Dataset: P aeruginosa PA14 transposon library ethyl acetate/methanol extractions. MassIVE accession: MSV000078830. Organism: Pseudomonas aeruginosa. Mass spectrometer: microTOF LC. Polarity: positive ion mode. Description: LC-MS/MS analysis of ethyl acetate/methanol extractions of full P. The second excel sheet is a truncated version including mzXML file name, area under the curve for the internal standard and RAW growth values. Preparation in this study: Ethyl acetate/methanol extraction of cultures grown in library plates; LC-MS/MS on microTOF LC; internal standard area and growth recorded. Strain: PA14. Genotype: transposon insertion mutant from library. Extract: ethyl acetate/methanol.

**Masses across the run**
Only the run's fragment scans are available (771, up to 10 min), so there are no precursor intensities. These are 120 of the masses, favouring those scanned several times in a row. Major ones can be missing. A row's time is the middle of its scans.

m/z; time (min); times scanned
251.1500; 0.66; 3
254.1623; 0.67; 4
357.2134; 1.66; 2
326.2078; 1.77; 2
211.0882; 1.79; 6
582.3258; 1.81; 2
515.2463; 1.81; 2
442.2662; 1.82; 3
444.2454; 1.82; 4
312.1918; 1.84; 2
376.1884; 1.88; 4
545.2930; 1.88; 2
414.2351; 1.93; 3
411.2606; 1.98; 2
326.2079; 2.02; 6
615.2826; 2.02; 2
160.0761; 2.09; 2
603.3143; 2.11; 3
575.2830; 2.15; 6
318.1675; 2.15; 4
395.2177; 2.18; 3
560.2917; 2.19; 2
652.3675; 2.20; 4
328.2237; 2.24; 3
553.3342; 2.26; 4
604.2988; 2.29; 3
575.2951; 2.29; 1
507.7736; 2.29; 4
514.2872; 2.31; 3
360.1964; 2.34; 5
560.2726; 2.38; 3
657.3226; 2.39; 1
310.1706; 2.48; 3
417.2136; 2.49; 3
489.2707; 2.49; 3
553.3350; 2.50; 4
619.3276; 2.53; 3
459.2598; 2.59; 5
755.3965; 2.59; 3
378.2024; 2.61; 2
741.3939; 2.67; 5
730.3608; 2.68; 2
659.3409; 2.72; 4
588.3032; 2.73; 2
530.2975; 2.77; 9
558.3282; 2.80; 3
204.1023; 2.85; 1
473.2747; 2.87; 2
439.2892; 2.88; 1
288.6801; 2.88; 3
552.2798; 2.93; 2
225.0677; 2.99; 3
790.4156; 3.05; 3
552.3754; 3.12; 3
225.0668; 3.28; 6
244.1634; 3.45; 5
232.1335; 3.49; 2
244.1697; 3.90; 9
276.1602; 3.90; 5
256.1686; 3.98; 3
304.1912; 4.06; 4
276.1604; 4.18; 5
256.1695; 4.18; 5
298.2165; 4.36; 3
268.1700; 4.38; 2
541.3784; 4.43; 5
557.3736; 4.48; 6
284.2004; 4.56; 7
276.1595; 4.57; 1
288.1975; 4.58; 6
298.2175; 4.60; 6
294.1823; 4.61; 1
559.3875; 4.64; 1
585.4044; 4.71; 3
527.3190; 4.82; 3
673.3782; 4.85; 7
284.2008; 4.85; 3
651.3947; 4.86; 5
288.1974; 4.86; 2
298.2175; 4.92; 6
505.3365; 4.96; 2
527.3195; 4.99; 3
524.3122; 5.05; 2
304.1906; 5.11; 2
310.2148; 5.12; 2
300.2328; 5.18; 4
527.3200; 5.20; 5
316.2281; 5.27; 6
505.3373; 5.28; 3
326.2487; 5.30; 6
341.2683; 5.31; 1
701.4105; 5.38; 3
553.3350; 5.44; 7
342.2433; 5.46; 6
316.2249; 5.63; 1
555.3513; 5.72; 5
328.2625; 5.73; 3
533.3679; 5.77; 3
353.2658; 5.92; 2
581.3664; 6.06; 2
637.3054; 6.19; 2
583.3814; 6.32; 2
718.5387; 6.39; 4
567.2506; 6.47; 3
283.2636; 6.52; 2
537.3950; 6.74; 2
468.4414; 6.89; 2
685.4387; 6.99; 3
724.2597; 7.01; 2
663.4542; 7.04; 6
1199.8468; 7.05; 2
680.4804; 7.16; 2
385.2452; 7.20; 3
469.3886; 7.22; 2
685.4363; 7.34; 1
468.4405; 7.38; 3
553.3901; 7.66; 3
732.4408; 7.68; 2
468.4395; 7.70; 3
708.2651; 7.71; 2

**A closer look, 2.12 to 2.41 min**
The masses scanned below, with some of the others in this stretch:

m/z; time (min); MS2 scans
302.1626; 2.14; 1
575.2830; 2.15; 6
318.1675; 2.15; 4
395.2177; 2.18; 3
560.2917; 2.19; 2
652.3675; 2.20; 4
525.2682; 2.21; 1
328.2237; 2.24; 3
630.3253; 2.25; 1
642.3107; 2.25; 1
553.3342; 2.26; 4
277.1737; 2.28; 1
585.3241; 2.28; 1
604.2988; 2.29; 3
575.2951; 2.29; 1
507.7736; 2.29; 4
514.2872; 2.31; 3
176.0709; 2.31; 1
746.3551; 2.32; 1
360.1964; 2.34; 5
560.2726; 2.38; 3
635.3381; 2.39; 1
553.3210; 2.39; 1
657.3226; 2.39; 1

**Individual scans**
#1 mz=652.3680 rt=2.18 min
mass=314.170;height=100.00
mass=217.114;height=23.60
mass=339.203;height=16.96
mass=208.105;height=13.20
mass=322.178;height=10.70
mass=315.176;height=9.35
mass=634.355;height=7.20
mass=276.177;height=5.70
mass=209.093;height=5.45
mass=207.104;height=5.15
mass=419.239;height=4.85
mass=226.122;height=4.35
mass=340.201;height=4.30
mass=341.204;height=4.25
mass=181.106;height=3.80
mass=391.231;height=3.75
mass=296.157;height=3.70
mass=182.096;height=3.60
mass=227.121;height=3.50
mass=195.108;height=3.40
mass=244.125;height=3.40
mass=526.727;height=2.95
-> C30H50N7O9+; most likely C30H49N7O9 as [M+H]+. No structure assigned. Likely class: Polypeptides.
Peaks:
m/z 209.093 C10H13N2O3+
m/z 226.122 C15H16NO+
m/z 634.355 C30H48N7O8+ (loss of H2O)
Ranked candidates for C30H49N7O9 [M+H]+:
CC(C)CC(NC(=O)C1CCCN1C(=O)C(N)CCC(N)=O)C(=O)N1CCCC1C(=O)N1CCCC1C(=O)NC(C(=O)O)C(C)O (in silico): 13%
other: 87%

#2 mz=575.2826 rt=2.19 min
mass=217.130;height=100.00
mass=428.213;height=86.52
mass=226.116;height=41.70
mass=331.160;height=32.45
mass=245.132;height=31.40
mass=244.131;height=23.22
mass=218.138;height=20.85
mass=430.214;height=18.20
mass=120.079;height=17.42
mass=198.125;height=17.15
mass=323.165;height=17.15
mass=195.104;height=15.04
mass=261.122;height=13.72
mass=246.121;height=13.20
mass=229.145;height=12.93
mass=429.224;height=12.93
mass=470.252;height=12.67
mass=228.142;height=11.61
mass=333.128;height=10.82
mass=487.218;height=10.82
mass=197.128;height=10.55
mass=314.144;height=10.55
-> Ion formula probably C27H39N6O8+.
Peaks:
m/z 197.128 C10H17N2O2+
m/z 217.130 C8H17N4O3+
m/z 245.132 C19H17+
m/z 261.122 C14H17N2O3+
m/z 314.144 C12H20N5O5+
m/z 429.224 C21H29N6O4+ (loss of C6H10O4)
m/z 470.252 C22H36N3O8+ (loss of C5H3N3)
m/z 487.218 C24H31N4O7+ (loss of C3H8N2O)
Ranked candidates for C27H38N6O8 [M+H]+:
NC(=O)CCC(NC(=O)C1CCCN1C(=O)C1CCCN1C(=O)C(N)Cc1ccccc1)C(=O)NC(CO)C(=O)O: 31%
other: 69%

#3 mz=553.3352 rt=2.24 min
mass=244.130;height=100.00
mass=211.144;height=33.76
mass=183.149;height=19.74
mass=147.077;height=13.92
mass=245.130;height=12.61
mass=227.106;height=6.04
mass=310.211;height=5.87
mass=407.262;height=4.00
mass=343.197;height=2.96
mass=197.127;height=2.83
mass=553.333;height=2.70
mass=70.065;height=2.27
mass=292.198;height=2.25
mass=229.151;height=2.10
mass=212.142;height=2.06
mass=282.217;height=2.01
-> [M+H]+ of C26H44N6O7; a weak lead is CC(C)CC(N)C(=O)N1CCCC1C(=O)NC(C(=O)N1CCCC1C(=O)NC(CCC(N)=O)C(=O)O)C(C)C or something close to it.
Peaks:
m/z 147.077 C5H11N2O3+
m/z 183.149 C10H19N2O+
m/z 211.144 C11H19N2O2+
m/z 244.130 C10H18N3O4+
m/z 553.333 C26H45N6O7+ (precursor)

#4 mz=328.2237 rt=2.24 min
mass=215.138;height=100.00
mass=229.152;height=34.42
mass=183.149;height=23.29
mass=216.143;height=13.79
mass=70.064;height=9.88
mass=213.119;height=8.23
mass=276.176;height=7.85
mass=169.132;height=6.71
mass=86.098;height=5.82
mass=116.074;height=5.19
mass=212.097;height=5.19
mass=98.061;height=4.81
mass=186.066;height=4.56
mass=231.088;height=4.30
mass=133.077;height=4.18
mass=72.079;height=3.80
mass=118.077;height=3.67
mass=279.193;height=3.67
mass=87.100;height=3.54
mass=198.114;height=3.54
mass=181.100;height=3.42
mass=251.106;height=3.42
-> [M+H]+ of C16H29N3O4; a weak lead is CCC(C)C(NC(=O)C1CCCN1C(=O)C(N)C(C)C)C(=O)O or something close to it.
Peaks:
m/z 70.064 C4H8N+
m/z 86.098 C5H12N+
m/z 98.061 C5H8NO+
m/z 133.077 C8H9N2+
m/z 169.132 C9H17N2O+ (loss of C7H13NO3)
m/z 183.149 C10H19N2O+ (loss of C6H11NO3)
m/z 215.138 C10H19N2O3+ (loss of C6H11NO)

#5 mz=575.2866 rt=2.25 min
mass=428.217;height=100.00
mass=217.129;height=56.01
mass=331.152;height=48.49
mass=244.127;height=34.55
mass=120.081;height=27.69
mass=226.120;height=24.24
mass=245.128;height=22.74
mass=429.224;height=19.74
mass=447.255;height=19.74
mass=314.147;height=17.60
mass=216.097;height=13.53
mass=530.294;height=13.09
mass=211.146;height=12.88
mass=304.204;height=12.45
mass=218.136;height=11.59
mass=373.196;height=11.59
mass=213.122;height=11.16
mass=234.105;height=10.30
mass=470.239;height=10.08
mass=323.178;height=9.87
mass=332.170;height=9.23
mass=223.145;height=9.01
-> [M+H]+ of C27H38N6O8; a weak lead is NC(=O)CCC(NC(=O)C1CCCN1C(=O)C1CCCN1C(=O)C(N)Cc1ccccc1)C(=O)NC(CO)C(=O)O or something close to it. A better scan would help confirm this.
Peaks:
m/z 120.081 C8H10N+
m/z 213.122 C10H17N2O3+
m/z 216.097 C8H14N3O4+
m/z 217.129 C8H17N4O3+
m/z 223.145 C12H19N2O2+
m/z 226.120 C10H16N3O3+
m/z 234.105 C15H12N3+
m/z 245.128 C14H17N2O2+
m/z 470.239 C24H32N5O5+ (loss of C3H7NO3)

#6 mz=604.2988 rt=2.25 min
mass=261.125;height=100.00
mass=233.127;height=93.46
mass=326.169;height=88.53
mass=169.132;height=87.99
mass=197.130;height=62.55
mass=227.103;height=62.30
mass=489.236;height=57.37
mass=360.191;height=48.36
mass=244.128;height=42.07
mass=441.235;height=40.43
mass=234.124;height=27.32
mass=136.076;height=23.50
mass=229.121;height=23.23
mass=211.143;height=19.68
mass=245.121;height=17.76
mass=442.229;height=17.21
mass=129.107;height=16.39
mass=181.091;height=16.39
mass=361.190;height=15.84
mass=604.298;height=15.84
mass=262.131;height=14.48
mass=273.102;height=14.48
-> C29H42N5O9+; most likely C29H41N5O9 as [M+H]+. No structure assigned. A better scan would help confirm this.
Peaks:
m/z 136.076 C8H10NO+
m/z 181.091 C4H13N4O4+
m/z 197.130 C10H17N2O2+
m/z 211.143 C11H19N2O2+
m/z 227.103 C10H15N2O4+
m/z 229.121 C15H17O2+
m/z 234.124 C12H16N3O2+
m/z 489.236 C24H33N4O7+ (loss of C5H9NO2)
m/z 604.298 C29H42N5O9+ (precursor)
Ranked candidates for C29H41N5O9 [M+H]+:
beta-casochemotide-1, CC(C)C(NC(=O)C1CCCN1C(=O)C(N)Cc1ccc(O)cc1)C(=O)NC(CCC(=O)O)C(=O)N1CCCC1C(=O)O: 52%
other: 48%

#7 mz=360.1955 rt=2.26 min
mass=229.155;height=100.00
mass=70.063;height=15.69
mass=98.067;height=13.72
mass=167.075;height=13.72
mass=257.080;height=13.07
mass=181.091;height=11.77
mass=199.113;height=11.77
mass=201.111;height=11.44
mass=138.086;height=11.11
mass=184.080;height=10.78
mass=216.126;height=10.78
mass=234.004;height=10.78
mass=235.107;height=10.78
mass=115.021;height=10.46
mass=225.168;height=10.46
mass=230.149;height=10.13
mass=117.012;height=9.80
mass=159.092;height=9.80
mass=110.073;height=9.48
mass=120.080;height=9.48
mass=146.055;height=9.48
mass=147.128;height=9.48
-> Ion formula probably C16H30N3O4S+.
Peaks:
m/z 115.021 C5H7OS+
m/z 117.012 C3H5N2OS+
m/z 120.080 C8H10N+
m/z 138.086 C3H12N3O3+
m/z 146.055 C4H8N3O3+
m/z 159.092 C10H11N2+
m/z 167.075 C6H15O3S+ (loss of C10H15N3O)
m/z 184.080 C9H14NOS+ (loss of C7H16N2O3)
m/z 199.113 C14H15O+
m/z 201.111 C10H17O4+ (loss of C6H13N3S)
m/z 225.168 C14H25S+ (loss of C2H5N3O4)
m/z 229.155 C11H21N2O3+ (loss of C5H9NOS)
m/z 230.149 C10H20N3O3+ (loss of C6H10OS)
Ranked candidates for C16H29N3O4S [M+H]+:
Met-Pro-Leu, CSCCC(N)C(=O)N1CCCC1C(=O)NC(CC(C)C)C(=O)O: 20%
Met-Pro-Ile, CCC(C)C(NC(=O)C1CCCN1C(=O)C(N)CCSC)C(=O)O: 13%
CSCCC(N)C(=O)N1CCC(C(=O)NC(C(=O)O)C(C)C)CC1: 9%
Leu-Pro-Met, CSCCC(NC(=O)C1CCCN1C(=O)C(N)CC(C)C)C(=O)O: 3%
other: 55%

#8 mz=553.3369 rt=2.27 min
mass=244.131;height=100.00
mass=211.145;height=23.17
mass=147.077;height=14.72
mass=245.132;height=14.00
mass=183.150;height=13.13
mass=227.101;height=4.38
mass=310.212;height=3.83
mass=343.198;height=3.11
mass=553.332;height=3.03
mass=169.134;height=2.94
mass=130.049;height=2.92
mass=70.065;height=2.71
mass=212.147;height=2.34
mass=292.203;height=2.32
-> [M+H]+ of C26H44N6O7; a weak lead is CC(C)CC(N)C(=O)N1CCCC1C(=O)NC(C(=O)N1CCCC1C(=O)NC(CCC(N)=O)C(=O)O)C(C)C or something close to it.
Peaks:
m/z 147.077 C5H11N2O3+
m/z 183.150 C10H19N2O+
m/z 211.145 C11H19N2O2+
m/z 553.332 C26H45N6O7+ (precursor)

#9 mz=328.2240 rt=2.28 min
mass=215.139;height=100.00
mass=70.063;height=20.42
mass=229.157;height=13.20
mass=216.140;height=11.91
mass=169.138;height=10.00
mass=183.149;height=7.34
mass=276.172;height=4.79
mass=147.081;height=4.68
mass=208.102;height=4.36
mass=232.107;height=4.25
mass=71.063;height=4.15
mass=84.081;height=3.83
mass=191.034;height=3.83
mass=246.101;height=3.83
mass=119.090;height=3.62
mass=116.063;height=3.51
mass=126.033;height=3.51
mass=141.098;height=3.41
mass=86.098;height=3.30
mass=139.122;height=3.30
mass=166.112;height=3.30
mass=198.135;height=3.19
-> C16H30N3O4+; most likely C16H29N3O4 as [M+H]+. No structure assigned.
Peaks:
m/z 70.063 C4H8N+
m/z 147.081 C10H11O+
m/z 183.149 C10H19N2O+ (loss of C6H11NO3)
m/z 215.139 C10H19N2O3+ (loss of C6H11NO)
m/z 276.172 C15H22N3O2+
Ranked candidates for C16H29N3O4 [M+H]+:
Ile-Pro-Val, CCC(C)C(N)C(=O)N1CCCC1C(=O)NC(C(=O)O)C(C)C: 29%
Leu-Pro-Val, CC(C)CC(N)C(=O)N1CCCC1C(=O)NC(C(=O)O)C(C)C: 10%
CCC(C)C(NC(=O)C1CCCN1C(=O)C(N)C(C)C)C(=O)O: 3%
other: 58%

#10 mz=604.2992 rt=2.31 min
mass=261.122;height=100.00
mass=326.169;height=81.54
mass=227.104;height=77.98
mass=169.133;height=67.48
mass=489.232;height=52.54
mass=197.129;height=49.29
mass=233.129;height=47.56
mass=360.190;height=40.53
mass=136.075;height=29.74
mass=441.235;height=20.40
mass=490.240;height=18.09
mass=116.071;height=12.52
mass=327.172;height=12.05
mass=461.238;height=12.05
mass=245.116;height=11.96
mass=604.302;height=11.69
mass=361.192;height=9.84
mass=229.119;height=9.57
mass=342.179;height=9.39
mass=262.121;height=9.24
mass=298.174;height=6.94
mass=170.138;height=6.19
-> [M+H]+ of C29H41N5O9; a weak lead is beta-casochemotide-1, CC(C)C(NC(=O)C1CCCN1C(=O)C(N)Cc1ccc(O)cc1)C(=O)NC(CCC(=O)O)C(=O)N1CCCC1C(=O)O or something close to it. A better scan would help confirm this.
Peaks:
m/z 116.071 C5H10NO2+
m/z 136.075 C8H10NO+
m/z 169.133 C9H17N2O+
m/z 197.129 C10H17N2O2+
m/z 227.104 C10H15N2O4+
m/z 229.119 C10H17N2O4+
m/z 233.129 C13H17N2O2+
m/z 461.238 C23H33N4O6+ (loss of C6H9NO3)
m/z 489.232 C24H33N4O7+ (loss of C5H9NO2)
m/z 604.302 C29H42N5O9+ (precursor)

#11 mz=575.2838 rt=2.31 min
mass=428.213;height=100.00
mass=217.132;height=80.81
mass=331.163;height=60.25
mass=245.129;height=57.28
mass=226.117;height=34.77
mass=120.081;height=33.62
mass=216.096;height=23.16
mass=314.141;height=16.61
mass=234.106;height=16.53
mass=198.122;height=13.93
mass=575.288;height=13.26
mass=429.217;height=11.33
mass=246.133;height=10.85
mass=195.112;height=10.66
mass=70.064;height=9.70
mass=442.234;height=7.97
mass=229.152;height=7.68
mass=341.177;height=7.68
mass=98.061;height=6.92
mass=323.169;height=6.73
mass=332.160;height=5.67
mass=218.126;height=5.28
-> [M+H]+ of C27H38N6O8; a weak lead is NC(=O)CCC(NC(=O)C1CCCN1C(=O)C1CCCN1C(=O)C(N)Cc1ccccc1)C(=O)NC(CO)C(=O)O or something close to it. Likely class: Polypeptides. A better scan would help confirm this.
Peaks:
m/z 70.064 C4H8N+
m/z 98.061 C5H8NO+
m/z 120.081 C8H10N+
m/z 195.112 C10H15N2O2+
m/z 217.132 C13H17N2O+
m/z 234.106 C8H16N3O5+
m/z 245.129 C14H17N2O2+
m/z 575.288 C27H39N6O8+ (precursor)

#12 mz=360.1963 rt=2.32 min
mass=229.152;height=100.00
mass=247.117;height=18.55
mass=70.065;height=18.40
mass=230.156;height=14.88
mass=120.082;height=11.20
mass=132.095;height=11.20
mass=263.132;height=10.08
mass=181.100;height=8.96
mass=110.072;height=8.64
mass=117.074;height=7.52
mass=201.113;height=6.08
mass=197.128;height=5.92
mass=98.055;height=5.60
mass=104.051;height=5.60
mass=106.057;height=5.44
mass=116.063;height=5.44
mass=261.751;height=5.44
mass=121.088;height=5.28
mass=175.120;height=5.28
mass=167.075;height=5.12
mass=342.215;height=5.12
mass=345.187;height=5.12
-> C16H30N3O4S+; most likely C16H29N3O4S as [M+H]+. No structure assigned.
Peaks:
m/z 70.065 C4H8N+
m/z 110.072 C5H8N3+
m/z 117.074 C6H13S+
m/z 120.082 C8H10N+
m/z 167.075 C6H15O3S+ (loss of C10H15N3O)
m/z 197.128 C10H17N2O2+ (loss of C6H13NO2S)
m/z 201.113 C10H17O4+ (loss of C6H13N3S)
m/z 229.152 C11H21N2O3+ (loss of C5H9NOS)
m/z 247.117 C15H19OS+
m/z 263.132 C12H23O4S+ (loss of C4H7N3)
Ranked candidates for C16H29N3O4S [M+H]+:
Met-Pro-Ile, CCC(C)C(NC(=O)C1CCCN1C(=O)C(N)CCSC)C(=O)O: 38%
Met-Pro-Leu, CSCCC(N)C(=O)N1CCCC1C(=O)NC(CC(C)C)C(=O)O: 11%
CSCCC(N)C(=O)N1CCC(C(=O)NC(C(=O)O)C(C)C)CC1: 6%
CSCCC(N)C(=O)NCC1CCC(C(=O)NC(C)C(=O)O)CC1: 4%
other: 41%

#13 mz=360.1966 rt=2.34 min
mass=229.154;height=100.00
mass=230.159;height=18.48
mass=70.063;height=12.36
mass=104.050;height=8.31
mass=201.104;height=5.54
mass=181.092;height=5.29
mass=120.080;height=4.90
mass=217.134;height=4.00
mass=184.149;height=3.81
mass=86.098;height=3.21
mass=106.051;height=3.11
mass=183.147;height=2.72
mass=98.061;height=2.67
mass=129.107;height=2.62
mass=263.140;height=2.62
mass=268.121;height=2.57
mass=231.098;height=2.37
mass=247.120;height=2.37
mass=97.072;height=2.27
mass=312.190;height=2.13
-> C16H30N3O4S+; most likely C16H29N3O4S as [M+H]+. No structure assigned.
Peaks:
m/z 104.050 C7H6N+
m/z 120.080 C8H10N+
m/z 201.104 C9H17N2OS+ (loss of C7H13NO3)
m/z 217.134 C13H17N2O+
m/z 229.154 C11H21N2O3+ (loss of C5H9NOS)
Ranked candidates for C16H29N3O4S [M+H]+:
Met-Pro-Ile, CCC(C)C(NC(=O)C1CCCN1C(=O)C(N)CCSC)C(=O)O: 26%
Met-Pro-Leu, CSCCC(N)C(=O)N1CCCC1C(=O)NC(CC(C)C)C(=O)O: 21%
other: 53%

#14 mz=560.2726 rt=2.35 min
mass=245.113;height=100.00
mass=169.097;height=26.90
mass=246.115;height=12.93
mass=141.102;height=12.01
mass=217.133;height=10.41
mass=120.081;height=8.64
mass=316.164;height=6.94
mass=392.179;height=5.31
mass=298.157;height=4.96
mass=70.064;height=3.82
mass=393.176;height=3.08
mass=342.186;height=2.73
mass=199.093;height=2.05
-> Likely CC(N)C(=O)N1CCCC1C(=O)NC(Cc1ccccc1)C(=O)N1CCCC1C(=O)NC(CCC(=O)O)C(=O)O or a close isomer (C27H37N5O8, [M+H]+). Likely class: Polypeptides.
Peaks:
m/z 120.081 C8H10N+
m/z 141.102 C7H13N2O+
m/z 169.097 C8H13N2O2+
m/z 217.133 C13H17N2O+
m/z 245.113 C10H17N2O5+

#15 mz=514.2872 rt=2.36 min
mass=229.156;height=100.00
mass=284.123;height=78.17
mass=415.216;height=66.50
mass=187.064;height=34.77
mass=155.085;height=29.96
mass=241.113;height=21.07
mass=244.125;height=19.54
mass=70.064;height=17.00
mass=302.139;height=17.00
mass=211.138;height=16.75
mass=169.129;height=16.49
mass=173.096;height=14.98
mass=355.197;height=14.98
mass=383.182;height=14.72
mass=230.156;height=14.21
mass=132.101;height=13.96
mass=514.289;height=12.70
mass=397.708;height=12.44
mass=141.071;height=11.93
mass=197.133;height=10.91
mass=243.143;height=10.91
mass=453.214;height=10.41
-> C23H40N5O8+; most likely C23H39N5O8 as [M+H]+. No structure assigned. A better scan would help confirm this.
Peaks:
m/z 70.064 C4H8N+
m/z 141.071 C11H9+
m/z 155.085 C12H11+
m/z 173.096 C12H13O+
m/z 197.133 C15H17+
m/z 211.138 C6H19N4O4+
m/z 229.156 C11H21N2O3+
m/z 241.113 C6H17N4O6+
m/z 243.143 C10H19N4O3+
m/z 244.125 C5H18N5O6+
m/z 355.197 C16H27N4O5+ (loss of C7H13NO3)
m/z 383.182 C18H27N2O7+ (loss of C5H13N3O)
m/z 415.216 C18H31N4O7+ (loss of C5H9NO)
m/z 514.289 C23H40N5O8+ (precursor)

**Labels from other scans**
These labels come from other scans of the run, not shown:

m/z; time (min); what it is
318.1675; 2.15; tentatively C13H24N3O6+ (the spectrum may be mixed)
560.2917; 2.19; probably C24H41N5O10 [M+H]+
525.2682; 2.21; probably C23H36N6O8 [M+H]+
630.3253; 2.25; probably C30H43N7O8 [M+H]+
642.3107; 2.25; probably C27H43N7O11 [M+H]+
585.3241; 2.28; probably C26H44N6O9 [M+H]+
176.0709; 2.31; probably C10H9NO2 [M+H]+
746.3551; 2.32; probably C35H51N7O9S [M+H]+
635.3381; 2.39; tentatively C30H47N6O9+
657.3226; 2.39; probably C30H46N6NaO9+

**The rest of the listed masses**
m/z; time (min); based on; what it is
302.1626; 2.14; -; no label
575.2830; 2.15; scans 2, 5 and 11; tentatively NC(=O)CCC(NC(=O)C1CCCN1C(=O)C1CCCN1C(=O)C(N)Cc1ccccc1)C(=O)NC(CO)C(=O)O or an isomer, C27H38N6O8 [M+H]+
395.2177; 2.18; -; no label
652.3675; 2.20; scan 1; probably C30H49N7O9 [M+H]+
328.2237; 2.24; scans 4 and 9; tentatively CCC(C)C(NC(=O)C1CCCN1C(=O)C(N)C(C)C)C(=O)O or an isomer, C16H29N3O4 [M+H]+
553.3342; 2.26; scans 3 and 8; tentatively CC(C)CC(N)C(=O)N1CCCC1C(=O)NC(C(=O)N1CCCC1C(=O)NC(CCC(N)=O)C(=O)O)C(C)C or an isomer, C26H44N6O7 [M+H]+
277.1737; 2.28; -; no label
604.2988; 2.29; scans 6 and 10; tentatively beta-casochemotide-1 or an isomer, C29H41N5O9 [M+H]+
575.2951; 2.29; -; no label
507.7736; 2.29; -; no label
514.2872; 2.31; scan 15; probably C23H39N5O8 [M+H]+
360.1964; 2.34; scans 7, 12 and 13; probably C16H29N3O4S [M+H]+
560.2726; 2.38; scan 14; likely CC(N)C(=O)N1CCCC1C(=O)NC(Cc1ccccc1)C(=O)N1CCCC1C(=O)NC(CCC(=O)O)C(=O)O or an isomer, C27H37N5O8 [M+H]+
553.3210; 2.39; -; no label